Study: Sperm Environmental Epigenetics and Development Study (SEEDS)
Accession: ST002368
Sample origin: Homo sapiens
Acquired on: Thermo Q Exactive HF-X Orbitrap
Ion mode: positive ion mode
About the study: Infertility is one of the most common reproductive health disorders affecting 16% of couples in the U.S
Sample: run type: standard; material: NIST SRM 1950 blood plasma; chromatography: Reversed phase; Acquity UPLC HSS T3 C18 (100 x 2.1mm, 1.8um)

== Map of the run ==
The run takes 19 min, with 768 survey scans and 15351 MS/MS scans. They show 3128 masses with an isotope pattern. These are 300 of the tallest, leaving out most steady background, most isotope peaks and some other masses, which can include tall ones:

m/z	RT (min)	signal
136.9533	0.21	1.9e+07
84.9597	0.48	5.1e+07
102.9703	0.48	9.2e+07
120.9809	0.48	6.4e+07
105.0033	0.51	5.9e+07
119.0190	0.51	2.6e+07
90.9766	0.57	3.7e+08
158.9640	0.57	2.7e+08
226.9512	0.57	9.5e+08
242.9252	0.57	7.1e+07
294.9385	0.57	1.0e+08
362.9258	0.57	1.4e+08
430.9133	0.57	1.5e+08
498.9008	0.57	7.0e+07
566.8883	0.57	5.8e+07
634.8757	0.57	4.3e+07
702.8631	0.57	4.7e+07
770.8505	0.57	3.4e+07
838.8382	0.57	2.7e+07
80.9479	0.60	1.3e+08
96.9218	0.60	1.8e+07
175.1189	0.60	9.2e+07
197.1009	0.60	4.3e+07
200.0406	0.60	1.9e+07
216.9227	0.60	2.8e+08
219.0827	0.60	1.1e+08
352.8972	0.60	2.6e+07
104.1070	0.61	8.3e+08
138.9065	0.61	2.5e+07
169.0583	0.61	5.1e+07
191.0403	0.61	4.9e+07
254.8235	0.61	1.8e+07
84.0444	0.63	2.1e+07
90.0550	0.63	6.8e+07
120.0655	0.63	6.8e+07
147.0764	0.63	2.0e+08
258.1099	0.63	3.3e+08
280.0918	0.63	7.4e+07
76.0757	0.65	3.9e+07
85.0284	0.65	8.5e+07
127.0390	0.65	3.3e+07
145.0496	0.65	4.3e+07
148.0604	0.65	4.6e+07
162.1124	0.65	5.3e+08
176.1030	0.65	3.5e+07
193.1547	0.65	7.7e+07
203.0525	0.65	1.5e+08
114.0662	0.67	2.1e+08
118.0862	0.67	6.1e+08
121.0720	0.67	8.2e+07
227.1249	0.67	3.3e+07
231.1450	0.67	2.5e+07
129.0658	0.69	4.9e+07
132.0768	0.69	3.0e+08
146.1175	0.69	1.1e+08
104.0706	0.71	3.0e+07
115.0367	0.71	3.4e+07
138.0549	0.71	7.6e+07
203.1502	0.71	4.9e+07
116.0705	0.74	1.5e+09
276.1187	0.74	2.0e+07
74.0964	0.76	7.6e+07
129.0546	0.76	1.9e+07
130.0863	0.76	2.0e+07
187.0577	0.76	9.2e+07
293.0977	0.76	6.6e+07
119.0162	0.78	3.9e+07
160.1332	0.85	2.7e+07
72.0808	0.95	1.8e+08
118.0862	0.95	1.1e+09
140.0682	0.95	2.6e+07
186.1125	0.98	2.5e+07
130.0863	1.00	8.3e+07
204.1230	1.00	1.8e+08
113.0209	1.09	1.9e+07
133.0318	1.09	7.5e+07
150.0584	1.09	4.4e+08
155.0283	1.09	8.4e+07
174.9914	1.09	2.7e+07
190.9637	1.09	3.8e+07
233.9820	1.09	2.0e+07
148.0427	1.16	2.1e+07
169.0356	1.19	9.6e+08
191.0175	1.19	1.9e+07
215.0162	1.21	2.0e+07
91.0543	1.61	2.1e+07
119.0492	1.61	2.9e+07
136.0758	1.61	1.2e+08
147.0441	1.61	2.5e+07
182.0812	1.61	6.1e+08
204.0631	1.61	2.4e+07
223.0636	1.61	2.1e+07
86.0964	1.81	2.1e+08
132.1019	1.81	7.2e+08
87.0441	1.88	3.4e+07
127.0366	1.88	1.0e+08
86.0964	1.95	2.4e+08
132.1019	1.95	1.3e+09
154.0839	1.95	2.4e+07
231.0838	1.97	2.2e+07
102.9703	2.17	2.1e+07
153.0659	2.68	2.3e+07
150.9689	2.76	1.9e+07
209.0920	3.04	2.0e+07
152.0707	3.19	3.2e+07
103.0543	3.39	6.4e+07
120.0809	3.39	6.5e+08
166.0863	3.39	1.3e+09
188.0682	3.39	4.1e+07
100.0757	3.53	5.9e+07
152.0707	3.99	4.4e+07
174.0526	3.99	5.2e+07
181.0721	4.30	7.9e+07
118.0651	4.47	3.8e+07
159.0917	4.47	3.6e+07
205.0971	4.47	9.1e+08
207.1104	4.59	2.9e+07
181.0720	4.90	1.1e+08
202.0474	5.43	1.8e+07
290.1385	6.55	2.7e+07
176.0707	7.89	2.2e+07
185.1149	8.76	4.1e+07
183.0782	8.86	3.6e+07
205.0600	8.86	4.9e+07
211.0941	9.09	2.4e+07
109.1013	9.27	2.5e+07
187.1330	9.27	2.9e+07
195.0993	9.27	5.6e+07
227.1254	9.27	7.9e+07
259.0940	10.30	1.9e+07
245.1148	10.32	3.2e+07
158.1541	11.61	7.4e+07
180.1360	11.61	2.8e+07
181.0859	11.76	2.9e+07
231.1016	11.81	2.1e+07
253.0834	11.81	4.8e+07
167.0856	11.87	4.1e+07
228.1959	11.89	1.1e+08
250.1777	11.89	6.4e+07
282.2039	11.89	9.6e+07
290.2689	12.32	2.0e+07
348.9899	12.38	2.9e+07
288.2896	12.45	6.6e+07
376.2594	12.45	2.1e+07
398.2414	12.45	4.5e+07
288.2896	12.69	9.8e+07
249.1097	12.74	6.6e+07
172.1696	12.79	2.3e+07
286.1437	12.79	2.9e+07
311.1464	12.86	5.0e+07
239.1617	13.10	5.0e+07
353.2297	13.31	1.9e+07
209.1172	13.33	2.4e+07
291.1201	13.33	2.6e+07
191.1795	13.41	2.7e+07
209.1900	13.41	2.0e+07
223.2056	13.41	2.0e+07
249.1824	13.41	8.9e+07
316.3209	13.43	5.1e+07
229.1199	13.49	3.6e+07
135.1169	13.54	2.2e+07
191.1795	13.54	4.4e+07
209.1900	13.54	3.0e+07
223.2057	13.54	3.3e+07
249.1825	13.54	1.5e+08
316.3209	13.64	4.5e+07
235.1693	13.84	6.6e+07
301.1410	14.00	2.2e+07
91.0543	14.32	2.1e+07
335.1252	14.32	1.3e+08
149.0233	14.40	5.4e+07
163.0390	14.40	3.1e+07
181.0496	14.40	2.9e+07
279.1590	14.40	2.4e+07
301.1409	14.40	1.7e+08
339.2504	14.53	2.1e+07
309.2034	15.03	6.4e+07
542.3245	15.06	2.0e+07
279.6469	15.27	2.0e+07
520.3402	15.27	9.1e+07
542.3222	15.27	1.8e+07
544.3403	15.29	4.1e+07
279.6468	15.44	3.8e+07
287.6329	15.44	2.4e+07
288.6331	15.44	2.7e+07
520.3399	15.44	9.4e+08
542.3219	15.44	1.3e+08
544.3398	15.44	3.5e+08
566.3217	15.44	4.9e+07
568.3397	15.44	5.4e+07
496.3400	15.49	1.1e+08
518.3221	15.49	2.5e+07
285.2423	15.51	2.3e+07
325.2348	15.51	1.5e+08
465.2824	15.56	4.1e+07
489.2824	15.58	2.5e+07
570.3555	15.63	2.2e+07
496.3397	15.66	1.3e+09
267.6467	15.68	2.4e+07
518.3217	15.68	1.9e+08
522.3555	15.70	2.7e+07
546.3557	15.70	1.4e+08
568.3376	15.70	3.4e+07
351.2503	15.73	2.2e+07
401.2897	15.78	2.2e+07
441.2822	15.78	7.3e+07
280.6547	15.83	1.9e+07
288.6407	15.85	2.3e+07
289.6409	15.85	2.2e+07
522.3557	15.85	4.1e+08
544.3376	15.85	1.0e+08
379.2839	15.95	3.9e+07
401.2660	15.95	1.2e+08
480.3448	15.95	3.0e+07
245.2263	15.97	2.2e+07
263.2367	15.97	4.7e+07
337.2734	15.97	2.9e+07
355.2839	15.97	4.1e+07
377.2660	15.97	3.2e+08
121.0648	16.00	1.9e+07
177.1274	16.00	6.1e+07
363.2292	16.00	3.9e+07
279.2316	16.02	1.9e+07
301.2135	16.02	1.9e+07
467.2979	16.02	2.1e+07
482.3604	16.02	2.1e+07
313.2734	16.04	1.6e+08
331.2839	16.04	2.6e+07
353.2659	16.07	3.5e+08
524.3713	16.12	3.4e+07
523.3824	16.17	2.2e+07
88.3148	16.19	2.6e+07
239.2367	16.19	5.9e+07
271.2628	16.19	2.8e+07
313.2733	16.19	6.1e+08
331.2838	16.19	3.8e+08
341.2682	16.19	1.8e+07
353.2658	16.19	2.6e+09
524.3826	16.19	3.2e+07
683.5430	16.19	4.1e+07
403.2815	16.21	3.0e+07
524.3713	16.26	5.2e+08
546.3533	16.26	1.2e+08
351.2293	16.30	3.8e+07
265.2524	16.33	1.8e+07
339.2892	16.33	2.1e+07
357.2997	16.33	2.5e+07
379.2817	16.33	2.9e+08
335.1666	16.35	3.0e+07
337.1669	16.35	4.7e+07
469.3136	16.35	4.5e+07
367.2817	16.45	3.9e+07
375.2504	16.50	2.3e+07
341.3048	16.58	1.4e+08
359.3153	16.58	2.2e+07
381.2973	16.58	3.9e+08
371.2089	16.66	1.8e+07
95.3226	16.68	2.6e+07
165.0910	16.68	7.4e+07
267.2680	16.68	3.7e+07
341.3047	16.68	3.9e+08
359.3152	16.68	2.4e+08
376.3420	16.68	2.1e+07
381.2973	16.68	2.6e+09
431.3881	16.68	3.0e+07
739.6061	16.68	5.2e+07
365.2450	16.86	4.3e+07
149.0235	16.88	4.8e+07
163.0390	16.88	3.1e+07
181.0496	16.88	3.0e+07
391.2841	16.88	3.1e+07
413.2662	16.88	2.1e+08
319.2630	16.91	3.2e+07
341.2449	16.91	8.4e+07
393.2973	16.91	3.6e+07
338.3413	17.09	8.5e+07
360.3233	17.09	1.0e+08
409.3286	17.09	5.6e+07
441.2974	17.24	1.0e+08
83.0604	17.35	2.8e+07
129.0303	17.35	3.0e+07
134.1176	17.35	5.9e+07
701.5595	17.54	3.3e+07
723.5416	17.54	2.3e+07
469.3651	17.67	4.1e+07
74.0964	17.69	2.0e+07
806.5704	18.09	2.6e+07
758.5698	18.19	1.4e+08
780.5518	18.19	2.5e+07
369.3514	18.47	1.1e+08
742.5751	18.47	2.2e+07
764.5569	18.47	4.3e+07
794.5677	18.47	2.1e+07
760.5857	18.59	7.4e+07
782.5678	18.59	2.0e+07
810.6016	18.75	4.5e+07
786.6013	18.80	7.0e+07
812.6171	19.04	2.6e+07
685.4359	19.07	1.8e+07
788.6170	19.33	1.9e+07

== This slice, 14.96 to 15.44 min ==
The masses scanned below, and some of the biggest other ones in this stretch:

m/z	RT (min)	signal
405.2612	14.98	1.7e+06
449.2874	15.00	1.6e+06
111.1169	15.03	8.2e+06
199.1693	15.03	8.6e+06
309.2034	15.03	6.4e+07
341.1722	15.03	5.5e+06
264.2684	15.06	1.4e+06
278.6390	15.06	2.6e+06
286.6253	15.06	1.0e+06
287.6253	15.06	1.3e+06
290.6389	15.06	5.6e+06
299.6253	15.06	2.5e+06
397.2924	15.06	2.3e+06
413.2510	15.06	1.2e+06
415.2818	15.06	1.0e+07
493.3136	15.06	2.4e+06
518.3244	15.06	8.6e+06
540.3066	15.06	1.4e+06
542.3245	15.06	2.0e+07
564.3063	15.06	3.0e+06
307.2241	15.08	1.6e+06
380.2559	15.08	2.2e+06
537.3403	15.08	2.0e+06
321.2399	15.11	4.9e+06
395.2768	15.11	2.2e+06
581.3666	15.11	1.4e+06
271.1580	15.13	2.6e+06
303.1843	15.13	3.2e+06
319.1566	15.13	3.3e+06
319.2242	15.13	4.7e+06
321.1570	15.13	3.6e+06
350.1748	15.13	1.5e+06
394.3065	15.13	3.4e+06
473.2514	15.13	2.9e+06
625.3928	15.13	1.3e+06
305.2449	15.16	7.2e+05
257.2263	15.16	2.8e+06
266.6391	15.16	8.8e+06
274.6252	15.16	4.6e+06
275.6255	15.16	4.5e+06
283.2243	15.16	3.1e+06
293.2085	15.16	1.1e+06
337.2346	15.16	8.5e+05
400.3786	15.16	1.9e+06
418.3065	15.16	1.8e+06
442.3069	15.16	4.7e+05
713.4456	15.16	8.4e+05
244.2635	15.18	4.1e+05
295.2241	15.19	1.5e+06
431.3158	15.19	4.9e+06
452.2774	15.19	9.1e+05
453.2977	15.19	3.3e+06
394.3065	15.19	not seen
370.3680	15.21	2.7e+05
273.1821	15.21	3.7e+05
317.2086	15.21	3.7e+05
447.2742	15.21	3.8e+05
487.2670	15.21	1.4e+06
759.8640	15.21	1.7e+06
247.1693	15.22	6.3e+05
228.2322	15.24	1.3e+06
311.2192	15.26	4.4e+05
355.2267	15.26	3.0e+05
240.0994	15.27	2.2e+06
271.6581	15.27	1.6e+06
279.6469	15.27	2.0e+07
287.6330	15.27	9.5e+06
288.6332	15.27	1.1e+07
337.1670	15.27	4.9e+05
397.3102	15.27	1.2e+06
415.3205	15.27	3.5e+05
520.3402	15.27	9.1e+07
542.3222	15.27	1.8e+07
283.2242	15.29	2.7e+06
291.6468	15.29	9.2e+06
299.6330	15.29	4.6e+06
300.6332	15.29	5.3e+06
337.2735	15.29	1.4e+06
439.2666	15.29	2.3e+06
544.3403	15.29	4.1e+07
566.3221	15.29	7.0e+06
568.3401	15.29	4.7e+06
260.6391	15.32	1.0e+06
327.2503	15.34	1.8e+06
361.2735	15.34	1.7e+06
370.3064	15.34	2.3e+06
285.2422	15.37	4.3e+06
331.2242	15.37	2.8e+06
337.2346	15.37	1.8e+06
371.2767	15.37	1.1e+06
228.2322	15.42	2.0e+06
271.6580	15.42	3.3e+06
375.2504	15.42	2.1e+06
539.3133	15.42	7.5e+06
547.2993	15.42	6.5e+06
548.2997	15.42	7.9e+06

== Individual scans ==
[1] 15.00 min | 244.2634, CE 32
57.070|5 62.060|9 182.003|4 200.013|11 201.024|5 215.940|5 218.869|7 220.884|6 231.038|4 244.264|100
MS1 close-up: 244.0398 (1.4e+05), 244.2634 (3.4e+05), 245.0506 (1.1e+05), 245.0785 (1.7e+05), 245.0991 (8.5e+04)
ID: Likely formula C15H33NO ([M+H]+, ion C15H34NO+). The spectrum may be mixed.

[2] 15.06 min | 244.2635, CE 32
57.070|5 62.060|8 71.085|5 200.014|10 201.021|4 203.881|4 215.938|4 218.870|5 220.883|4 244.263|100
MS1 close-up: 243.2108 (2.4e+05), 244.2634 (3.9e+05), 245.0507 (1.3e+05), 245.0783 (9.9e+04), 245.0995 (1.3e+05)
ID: Likely formula C15H33NO ([M+H]+, ion C15H34NO+).

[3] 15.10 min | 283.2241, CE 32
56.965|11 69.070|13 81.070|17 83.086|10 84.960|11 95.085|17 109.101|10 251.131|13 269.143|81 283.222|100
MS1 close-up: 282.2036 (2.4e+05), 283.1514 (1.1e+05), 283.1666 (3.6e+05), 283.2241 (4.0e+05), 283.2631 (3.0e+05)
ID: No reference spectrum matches. No formula scored well. Fragments with one fitting formula: 83.086 C6H11+, 81.070 C6H9+, 69.070 C5H9+. The spectrum may be mixed.

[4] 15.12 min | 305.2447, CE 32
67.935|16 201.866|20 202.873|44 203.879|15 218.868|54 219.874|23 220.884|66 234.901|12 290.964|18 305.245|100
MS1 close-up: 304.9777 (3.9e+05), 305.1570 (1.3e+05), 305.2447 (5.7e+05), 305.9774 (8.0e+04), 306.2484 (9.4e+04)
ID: The ion is C18H34NaO2+. Another ion of the same compound would help confirm this. Much of the strong signal is not assigned to this ion. The spectrum may be mixed.

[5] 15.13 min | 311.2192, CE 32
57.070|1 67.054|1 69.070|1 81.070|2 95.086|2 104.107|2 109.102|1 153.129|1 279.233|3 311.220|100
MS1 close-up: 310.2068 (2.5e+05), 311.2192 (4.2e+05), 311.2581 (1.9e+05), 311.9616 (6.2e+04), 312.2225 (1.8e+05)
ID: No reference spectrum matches. No formula scored well. Fragments with one fitting formula: 109.102 C8H13+, 104.107 C5H14NO+, 95.086 C7H11+, 81.070 C6H9+, 69.070 C5H9+, 67.054 C5H7+. Often a marker: 104.107 (choline); isomers are possible.

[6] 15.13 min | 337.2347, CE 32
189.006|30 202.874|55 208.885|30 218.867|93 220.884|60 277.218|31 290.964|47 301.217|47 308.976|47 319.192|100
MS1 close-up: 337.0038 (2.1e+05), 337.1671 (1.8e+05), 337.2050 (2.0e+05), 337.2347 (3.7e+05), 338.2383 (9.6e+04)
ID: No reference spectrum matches. No formula scored well. The spectrum may be mixed.

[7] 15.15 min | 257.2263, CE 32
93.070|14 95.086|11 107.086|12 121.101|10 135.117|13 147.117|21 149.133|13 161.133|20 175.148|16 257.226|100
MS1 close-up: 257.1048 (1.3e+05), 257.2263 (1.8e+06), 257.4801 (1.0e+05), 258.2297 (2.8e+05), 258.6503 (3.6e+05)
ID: The ion is C19H29+. Confidence 1.00. Likely class: Steroids and steroid derivatives.
Fragment ions: 93.070 C7H9+ (C12H20 lost); 95.086 C7H11+ (C12H18 lost); 107.086 C8H11+ (C11H18 lost); 121.101 C9H13+ (C10H16 lost); 135.117 C10H15+ (C9H14 lost); 147.117 C11H15+ (C8H14 lost); 149.133 C11H17+ (C8H12 lost); 161.133 C12H17+ (C7H12 lost); 175.148 C13H19+ (C6H10 lost); 257.226 precursor
Candidates, with the chance of each: Androstane-3,17-diol, CC12CCC3C(CCC4CC(O)CCC43C)C1CCC2O as [M+H-2H2O]+ 8%; CC12CCCC1C1CC=C3CC(O)CCC3(C)C1CC2 as [M+H-H2O]+ 8%; CC12CCCC=C1CCC1C2CCC2(C)C(O)CCC12 as [M+H-H2O]+ 8%; something else 76%

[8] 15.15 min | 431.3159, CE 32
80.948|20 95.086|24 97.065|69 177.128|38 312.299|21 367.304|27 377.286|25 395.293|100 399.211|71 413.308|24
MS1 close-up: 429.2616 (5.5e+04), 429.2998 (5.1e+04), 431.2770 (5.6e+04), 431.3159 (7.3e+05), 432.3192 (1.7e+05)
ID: The ion is C27H43O4+. A better scan would help confirm this.

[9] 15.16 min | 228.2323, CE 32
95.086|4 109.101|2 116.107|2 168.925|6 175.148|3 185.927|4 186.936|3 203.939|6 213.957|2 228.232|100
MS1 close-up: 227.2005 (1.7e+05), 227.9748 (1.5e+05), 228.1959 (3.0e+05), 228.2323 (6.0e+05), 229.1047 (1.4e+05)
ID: The ion is C14H30NO+. A better scan would help confirm this.

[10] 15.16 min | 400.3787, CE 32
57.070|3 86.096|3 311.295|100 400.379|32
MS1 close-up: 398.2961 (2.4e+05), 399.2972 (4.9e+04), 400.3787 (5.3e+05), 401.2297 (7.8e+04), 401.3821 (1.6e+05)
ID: Likely formula C24H50NO3 ([M]+, ion C24H50NO3+). Confidence 0.83.
Fragment ions: 311.295 C20H39O2+ (C4H11NO lost); 400.379 precursor
Candidates for C24H50NO3 [M]+, with the chance of each: 2-hydroxyethyl-dimethyl-(2-octadecanoyloxyethyl)azanium, CCCCCCCCCCCCCCCCCC(=O)OCC[N+](C)(C)CCO 49%; something else 51%

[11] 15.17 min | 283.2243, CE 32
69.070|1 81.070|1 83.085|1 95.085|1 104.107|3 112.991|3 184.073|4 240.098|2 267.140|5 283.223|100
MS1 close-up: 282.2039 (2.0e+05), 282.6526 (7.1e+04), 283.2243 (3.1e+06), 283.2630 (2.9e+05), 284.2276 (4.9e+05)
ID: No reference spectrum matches. No formula scored well. Fragments with one fitting formula: 104.107 C5H14NO+, 83.085 C6H11+, 81.070 C6H9+, 69.070 C5H9+. Often a marker: 104.107 (choline); isomers are possible.

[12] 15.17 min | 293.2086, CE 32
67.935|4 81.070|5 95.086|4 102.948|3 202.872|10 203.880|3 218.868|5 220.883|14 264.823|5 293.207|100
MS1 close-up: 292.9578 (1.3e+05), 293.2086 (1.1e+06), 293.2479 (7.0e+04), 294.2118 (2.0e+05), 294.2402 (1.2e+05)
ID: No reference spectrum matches. No formula scored well. Fragments with one fitting formula: 95.086 C7H11+, 81.070 C6H9+.

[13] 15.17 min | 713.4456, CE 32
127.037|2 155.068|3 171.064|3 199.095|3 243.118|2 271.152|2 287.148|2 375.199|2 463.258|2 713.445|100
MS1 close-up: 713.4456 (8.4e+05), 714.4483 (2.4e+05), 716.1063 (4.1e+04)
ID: Likely formula C36H66O12 ([M+Na]+, ion C36H66NaO12+). Confidence 0.92.
Fragment ions: 127.037 C4H8NaO3+; 155.068 C6H12NaO3+; 171.064 C6H12NaO4+; 199.095 C8H16NaO4+; 243.118 C19H15+; 271.152 C12H24NaO5+; 375.199 C16H32NaO8+; 713.445 precursor
Candidates for C36H66O12 [M+Na]+, with the chance of each: Octoxynol-11, CC(C)(C)CC(C)(C)c1ccc(OCCOCCOCCOCCOCCOCCOCCOCCOCCOCCOCCO)cc1 51%; something else 49%

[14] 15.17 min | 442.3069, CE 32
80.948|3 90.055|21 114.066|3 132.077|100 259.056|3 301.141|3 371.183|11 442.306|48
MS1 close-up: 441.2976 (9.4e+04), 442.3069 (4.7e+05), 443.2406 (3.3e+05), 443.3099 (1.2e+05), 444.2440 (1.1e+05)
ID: Tentative composition C26H40N3O3+. Confidence 0.66. Likely class: Carboxylic acids and derivatives.
Fragment ions: 90.055 C3H8NO2+; 132.077 C4H10N3O2+; 442.306 precursor

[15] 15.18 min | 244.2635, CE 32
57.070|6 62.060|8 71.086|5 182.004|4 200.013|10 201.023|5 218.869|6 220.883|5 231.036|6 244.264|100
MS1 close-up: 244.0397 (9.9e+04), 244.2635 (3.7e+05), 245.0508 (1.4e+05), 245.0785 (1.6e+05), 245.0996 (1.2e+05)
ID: Likely formula C15H33NO ([M+H]+, ion C15H34NO+).

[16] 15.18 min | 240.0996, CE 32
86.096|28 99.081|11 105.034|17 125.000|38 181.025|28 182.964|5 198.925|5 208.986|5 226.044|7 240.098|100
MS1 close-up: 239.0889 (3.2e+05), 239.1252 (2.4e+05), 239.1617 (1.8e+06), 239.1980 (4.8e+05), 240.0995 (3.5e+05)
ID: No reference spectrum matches. No formula scored well. Losses from the precursor: C3H9N to 181.025. Fragments with one fitting formula: 99.081 C6H11O+, 86.096 C5H12N+. The spectrum may be mixed.

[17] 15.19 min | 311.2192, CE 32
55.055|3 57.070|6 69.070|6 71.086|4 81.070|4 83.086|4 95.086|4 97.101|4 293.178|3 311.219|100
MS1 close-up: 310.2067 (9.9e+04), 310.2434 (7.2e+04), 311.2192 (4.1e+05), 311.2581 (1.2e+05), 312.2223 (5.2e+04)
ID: Tentative composition C16H32NaO4+. A better scan would help confirm this. Confidence 0.75.
Fragment ions: 55.055 C4H7+; 57.070 C4H9+; 69.070 C5H9+; 71.086 C5H11+; 81.070 C6H9+; 83.086 C6H11+; 95.086 C7H11+; 97.101 C7H13+; 311.219 precursor

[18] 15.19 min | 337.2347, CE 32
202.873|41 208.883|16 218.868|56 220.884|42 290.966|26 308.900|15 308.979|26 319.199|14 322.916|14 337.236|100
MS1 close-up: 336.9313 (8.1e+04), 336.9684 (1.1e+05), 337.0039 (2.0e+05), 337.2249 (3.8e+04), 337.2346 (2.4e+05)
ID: Tentative composition C18H34NaO4+. Another ion of the same compound would help confirm this. Much of the strong signal is not assigned to this ion. The spectrum may be mixed.

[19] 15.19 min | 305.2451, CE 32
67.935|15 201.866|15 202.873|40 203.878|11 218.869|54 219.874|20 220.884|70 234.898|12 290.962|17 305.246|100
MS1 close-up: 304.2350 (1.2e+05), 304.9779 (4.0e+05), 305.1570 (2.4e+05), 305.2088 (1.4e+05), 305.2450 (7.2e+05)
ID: The ion is C18H34NaO2+. Another ion of the same compound would help confirm this. Much of the strong signal is not assigned to this ion. The spectrum may be mixed.

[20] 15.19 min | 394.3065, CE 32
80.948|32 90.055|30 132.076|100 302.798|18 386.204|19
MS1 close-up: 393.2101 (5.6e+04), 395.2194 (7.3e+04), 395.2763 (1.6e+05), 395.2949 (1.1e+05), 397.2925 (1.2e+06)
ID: Likely formula C22H39N3O3 ([M+H]+, ion C22H40N3O3+). Confidence 0.80.
Fragment ions: 90.055 C3H8NO2+; 132.076 C4H10N3O2+

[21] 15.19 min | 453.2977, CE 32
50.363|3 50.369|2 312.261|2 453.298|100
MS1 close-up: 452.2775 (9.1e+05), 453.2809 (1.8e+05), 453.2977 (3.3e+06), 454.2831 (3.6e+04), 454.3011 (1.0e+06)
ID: The ion is C27H42NaO4+. Another ion of the same compound would help confirm this.

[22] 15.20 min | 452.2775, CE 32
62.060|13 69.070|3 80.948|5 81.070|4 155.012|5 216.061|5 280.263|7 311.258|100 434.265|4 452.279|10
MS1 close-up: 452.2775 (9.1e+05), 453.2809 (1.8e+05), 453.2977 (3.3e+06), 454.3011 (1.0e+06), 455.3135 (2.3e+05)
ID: Level 3: LPE 16:1 | C21H42NO7P | [M+H]+. The chain is known only by its carbons and double bonds.
Fragment ions: 62.060 C2H8NO+; 280.263 C18H34NO+ (C3H9O6P lost); 311.258 C19H35O3+ (C2H8NO4P lost); 452.279 precursor

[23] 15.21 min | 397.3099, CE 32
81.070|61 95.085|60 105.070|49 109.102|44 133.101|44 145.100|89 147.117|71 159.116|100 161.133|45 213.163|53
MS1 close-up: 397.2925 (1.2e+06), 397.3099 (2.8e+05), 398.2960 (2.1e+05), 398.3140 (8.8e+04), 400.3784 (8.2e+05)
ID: The ion is C27H41O2+. Confidence 1.00. Likely class: Steroids and steroid derivatives.
Fragment ions: 81.070 C6H9+; 95.085 C7H11+; 105.070 C8H9+; 109.102 C8H13+; 133.101 C10H13+; 145.100 C11H13+; 147.117 C11H15+; 159.116 C12H15+; 161.133 C12H17+
Candidates, with the chance of each: 3beta,7alpha-Dihydroxy-5-cholestenoate, CC(CCCC(C)C1CCC2C3C(O)C=C4CC(O)CCC4(C)C3CCC12C)C(=O)O as [M+H-2H2O]+ 22%; CC(CCCC(C)C1CCC2C3C=CC4=CC(O)CCC4(C)C3CCC12C)C(=O)O as [M+H-H2O]+ 4%; 3beta,4beta-dihydroxycholest-5-en-26-oate, CC(CCCC(C)C1CCC2C3CC=C4C(O)C(O)CCC4(C)C3CCC12C)C(=O)O as [M+H-2H2O]+ 4%; something else 70%

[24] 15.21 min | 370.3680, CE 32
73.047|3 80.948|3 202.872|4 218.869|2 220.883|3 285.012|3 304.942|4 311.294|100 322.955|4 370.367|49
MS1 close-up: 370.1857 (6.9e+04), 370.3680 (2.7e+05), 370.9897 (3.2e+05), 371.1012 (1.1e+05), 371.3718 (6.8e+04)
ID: Likely formula C23H48NO2 ([M]+, ion C23H48NO2+). Confidence 0.98. Likely class: Organonitrogen compounds.
Fragment ions: 311.294 C20H39O2+ (C3H9N lost); 370.367 precursor
Candidates for C23H48NO2 [M]+, with the chance of each: Choline stearate, CCCCCCCCCCCCCCCCCC(=O)OCC[N+](C)(C)C 62%; something else 38%

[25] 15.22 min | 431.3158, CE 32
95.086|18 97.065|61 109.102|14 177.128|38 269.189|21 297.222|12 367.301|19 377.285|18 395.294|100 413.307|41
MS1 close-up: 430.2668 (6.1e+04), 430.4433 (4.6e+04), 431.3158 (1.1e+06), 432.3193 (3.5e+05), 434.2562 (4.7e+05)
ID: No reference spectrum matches. No formula scored well. Losses from the precursor: 3 H2O to 377.285. Fragments with one fitting formula: 109.102 C8H13+, 97.065 C6H9O+, 95.086 C7H11+.

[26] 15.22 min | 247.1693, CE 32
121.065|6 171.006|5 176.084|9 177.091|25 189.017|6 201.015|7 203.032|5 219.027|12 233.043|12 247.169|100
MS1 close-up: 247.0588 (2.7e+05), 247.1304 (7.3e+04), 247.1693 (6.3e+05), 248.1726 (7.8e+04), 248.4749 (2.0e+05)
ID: Tentative composition C16H23O2+.

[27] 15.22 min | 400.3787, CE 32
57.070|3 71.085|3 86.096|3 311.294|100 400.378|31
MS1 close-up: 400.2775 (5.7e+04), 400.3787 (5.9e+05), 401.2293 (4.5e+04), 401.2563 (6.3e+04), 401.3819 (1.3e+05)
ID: Likely formula C24H50NO3 ([M]+, ion C24H50NO3+). Confidence 0.83.
Fragment ions: 311.294 C20H39O2+ (C4H11NO lost); 400.378 precursor
Candidates for C24H50NO3 [M]+, with the chance of each: 2-hydroxyethyl-dimethyl-(2-octadecanoyloxyethyl)azanium, CCCCCCCCCCCCCCCCCC(=O)OCC[N+](C)(C)CCO 49%; something else 51%

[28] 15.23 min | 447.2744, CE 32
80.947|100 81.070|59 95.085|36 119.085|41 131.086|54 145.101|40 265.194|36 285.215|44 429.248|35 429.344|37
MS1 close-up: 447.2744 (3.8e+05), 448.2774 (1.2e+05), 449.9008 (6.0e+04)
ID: Tentative composition C26H39O6+.

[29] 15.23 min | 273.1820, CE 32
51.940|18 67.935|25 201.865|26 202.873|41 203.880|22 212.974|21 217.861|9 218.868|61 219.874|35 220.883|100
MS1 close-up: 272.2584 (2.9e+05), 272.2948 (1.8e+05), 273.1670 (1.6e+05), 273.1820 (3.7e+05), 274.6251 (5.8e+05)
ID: Reads as inorganic or metal-containing ion. Confidence 0.80. The spectrum may be mixed.

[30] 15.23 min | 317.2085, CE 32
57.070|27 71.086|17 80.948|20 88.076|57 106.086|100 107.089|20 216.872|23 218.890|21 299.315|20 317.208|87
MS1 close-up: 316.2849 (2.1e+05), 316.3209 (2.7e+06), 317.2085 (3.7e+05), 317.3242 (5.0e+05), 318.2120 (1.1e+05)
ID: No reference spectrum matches. No formula scored well. Fragments with one fitting formula: 106.086 C4H12NO2+, 88.076 C4H10NO+, 71.086 C5H11+, 57.070 C4H9+. The spectrum may be mixed.

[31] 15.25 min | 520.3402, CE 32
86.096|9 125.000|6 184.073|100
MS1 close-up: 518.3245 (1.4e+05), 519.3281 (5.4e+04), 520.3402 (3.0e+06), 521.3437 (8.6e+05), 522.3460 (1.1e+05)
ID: Likely formula C26H50NO7P ([M+H]+, ion C26H51NO7P+). Confidence 0.92. Likely class: Glycerophospholipids.
Fragment ions: 86.096 C5H12N+; 125.000 C2H6O4P+; 184.073 C5H15NO4P+

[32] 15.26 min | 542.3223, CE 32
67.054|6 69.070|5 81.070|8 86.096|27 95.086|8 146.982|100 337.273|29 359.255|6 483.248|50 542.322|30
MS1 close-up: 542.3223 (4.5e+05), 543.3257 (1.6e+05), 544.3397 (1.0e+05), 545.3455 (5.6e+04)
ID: Appears at about the same time as scan 31, and the two masses fit one molecule, C26H50NO7P, as [M+H]+ there and [M+Na]+ here. So this ion is probably C26H50NNaO7P+.
Fragment ions: 67.054 C5H7+; 69.070 C5H9+; 81.070 C6H9+; 86.096 C5H12N+; 95.086 C7H11+; 146.982 C2H5NaO4P+; 337.273 C21H37O3+; 359.255 C21H36NaO3+ (C5H14NO4P lost); 483.248 C23H41NaO7P+ (C3H9N lost); 542.322 precursor

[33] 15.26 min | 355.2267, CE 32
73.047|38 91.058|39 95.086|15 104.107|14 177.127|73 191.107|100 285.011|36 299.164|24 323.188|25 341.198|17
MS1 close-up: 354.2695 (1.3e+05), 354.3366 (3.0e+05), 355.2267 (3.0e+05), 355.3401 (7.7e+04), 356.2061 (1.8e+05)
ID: Likely formula C23H30O3 ([M+H]+, ion C23H31O3+). Confidence 0.85.
Fragment ions: 95.086 C7H11+; 177.127 C12H17O+ (C11H14O2 lost); 191.107 C12H15O2+ (C11H16O lost); 299.164 C19H23O3+ (C4H8 lost)

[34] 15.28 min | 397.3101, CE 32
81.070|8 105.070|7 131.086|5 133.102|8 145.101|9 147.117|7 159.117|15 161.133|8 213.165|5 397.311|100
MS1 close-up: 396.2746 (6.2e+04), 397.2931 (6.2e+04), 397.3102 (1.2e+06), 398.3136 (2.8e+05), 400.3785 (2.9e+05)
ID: The ion is C27H41O2+. Confidence 1.00. Likely class: Steroids and steroid derivatives.
Fragment ions: 81.070 C6H9+; 105.070 C8H9+; 131.086 C10H11+; 133.102 C10H13+; 145.101 C11H13+; 147.117 C11H15+; 159.117 C12H15+; 161.133 C12H17+; 213.165 C16H21+ (C11H20O2 lost); 397.311 precursor

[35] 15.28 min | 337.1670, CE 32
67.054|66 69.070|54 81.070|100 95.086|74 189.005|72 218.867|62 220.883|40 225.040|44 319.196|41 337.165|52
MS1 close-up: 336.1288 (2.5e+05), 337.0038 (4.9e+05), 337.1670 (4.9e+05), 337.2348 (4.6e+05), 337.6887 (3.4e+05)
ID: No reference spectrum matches. No formula scored well. Fragments with one fitting formula: 95.086 C7H11+, 81.070 C6H9+, 69.070 C5H9+, 67.054 C5H7+. The spectrum may be mixed.

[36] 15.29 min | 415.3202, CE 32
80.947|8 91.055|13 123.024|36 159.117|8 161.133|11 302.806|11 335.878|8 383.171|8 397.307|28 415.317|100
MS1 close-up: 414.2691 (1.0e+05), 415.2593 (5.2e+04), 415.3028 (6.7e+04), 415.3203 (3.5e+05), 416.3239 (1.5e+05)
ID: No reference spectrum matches. No formula scored well. Fragments with one fitting formula: 161.133 C12H17+, 159.117 C12H15+.

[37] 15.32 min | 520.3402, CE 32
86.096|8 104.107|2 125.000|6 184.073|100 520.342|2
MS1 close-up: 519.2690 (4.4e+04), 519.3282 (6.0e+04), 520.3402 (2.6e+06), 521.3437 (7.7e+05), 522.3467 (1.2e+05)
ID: Lipid: LPC 18:2 (C26H50NO7P, [M+H]+).
Fragment ions: 86.096 C5H12N+; 125.000 C2H6O4P+; 184.073 C5H15NO4P+; 520.342 precursor

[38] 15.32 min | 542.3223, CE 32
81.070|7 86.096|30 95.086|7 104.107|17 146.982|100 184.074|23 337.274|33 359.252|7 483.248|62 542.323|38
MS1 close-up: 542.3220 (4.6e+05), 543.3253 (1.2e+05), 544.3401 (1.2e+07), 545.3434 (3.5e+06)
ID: Comes out with scan 37, and the two masses fit one molecule, C26H50NO7P, as [M+H]+ there and [M+Na]+ here. So this ion is probably C26H50NNaO7P+.
Fragment ions: 81.070 C6H9+; 86.096 C5H12N+; 95.086 C7H11+; 104.107 C5H14NO+; 146.982 C2H5NaO4P+; 337.274 C21H37O3+; 483.248 C23H41NaO7P+ (C3H9N lost); 542.323 precursor

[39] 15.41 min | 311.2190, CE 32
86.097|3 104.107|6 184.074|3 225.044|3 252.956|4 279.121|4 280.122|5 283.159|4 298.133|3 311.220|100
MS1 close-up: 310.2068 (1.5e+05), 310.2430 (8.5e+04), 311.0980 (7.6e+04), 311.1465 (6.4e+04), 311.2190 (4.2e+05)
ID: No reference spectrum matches. No formula scored well. Fragments with one fitting formula: 104.107 C5H14NO+, 86.097 C5H12N+. Often a marker: 104.107 (choline); isomers are possible.

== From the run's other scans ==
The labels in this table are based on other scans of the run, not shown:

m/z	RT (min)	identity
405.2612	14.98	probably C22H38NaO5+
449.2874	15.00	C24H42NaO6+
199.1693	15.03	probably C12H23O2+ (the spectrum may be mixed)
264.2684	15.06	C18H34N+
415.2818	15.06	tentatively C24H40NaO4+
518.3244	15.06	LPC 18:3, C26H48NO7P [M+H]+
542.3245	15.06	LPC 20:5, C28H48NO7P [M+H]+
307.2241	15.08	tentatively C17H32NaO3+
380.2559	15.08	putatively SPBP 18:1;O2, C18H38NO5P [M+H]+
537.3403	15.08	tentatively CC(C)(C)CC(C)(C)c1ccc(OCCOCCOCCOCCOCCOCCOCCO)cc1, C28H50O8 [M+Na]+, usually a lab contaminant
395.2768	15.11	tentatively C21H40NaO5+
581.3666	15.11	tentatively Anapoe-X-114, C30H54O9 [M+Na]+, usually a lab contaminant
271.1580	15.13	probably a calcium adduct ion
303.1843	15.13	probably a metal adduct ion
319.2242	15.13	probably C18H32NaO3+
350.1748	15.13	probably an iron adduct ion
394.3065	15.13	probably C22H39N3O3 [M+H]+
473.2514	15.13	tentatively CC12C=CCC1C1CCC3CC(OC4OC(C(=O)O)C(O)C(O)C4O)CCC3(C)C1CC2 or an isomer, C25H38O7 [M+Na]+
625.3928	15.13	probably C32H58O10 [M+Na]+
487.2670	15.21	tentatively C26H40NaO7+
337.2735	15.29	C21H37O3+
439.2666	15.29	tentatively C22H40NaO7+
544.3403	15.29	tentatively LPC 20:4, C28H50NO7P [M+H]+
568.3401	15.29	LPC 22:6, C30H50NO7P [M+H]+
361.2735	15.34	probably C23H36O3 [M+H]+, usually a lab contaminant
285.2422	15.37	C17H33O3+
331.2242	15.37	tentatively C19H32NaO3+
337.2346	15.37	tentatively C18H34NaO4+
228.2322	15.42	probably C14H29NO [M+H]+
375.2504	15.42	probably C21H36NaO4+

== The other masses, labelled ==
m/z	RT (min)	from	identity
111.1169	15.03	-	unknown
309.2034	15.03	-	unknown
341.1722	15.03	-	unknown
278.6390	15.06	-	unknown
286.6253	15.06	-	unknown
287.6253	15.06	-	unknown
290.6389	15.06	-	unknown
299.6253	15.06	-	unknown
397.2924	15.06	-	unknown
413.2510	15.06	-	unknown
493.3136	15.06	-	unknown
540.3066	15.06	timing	probably [M+Na]+ of the molecule that gives 518.3244 (LPC 18:3)
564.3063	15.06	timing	probably [M+Na]+ of the molecule that gives 542.3245 (LPC 20:5)
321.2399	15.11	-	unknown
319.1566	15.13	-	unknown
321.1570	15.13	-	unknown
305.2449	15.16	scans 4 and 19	probably C18H34NaO2+ (the spectrum may be mixed)
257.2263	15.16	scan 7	C19H29+
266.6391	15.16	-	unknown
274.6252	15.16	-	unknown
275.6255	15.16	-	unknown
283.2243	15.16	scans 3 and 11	unknown
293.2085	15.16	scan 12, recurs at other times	unknown (perhaps background, or a peak's tail)
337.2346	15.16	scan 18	tentatively C18H34NaO4+ (the spectrum may be mixed)
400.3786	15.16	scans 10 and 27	probably C24H50NO3 [M]+
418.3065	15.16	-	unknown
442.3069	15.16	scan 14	tentatively C26H40N3O3+
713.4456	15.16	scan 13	probably C36H66O12 [M+Na]+
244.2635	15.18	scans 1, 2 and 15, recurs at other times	probably C15H33NO [M+H]+ (the spectrum may be mixed) (perhaps background, or a peak's tail)
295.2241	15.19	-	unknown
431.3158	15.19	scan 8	probably C27H43O4+
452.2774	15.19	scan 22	LPE 16:1, C21H42NO7P [M+H]+
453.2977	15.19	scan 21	probably C27H42NaO4+
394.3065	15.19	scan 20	probably C22H39N3O3 [M+H]+ (not in the survey scan, so doubtful)
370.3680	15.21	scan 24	probably C23H48NO2 [M]+
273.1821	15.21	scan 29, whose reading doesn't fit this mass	unknown
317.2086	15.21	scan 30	unknown
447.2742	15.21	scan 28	tentatively C26H39O6+
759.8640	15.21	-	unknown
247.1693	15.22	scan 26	tentatively C16H23O2+
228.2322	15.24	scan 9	probably C14H30NO+
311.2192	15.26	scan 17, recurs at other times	tentatively C16H32NaO4+ (perhaps background, or a peak's tail)
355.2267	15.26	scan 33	probably C23H30O3 [M+H]+
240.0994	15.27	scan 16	unknown
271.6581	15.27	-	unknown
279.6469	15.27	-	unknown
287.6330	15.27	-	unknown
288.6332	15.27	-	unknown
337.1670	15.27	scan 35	unknown
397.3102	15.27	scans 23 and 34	C27H41O2+
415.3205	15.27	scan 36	unknown
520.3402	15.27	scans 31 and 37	LPC 18:2, C26H50NO7P [M+H]+
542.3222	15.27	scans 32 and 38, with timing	probably [M+Na]+ of the molecule that gives 520.3402 (LPC 18:2)
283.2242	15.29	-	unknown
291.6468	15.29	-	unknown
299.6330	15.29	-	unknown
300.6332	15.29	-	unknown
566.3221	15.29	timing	probably [M+Na]+ of the molecule that gives 544.3403 (tentatively LPC 20:4)
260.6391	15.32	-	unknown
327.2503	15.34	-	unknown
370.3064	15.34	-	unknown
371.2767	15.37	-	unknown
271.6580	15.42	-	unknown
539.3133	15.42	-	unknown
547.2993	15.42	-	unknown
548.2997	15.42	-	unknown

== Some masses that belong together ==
- At 15.06 min, 2 masses probably come from one molecule, LPC 20:5 (C28H48NO7P): 542.3245 [M+H]+ and 564.3063 [M+Na]+.
- At 15.06 min, 2 masses probably come from one molecule, LPC 18:3 (C26H48NO7P): 518.3244 [M+H]+ and 540.3066 [M+Na]+.
- At 15.27 min, 2 masses probably come from one molecule, LPC 18:2 (C26H50NO7P): 520.3402 [M+H]+ and 542.3222 [M+Na]+.
- At 15.29 min, 2 masses probably come from one molecule, tentatively LPC 20:4 (C28H50NO7P): 544.3403 [M+H]+ and 566.3221 [M+Na]+.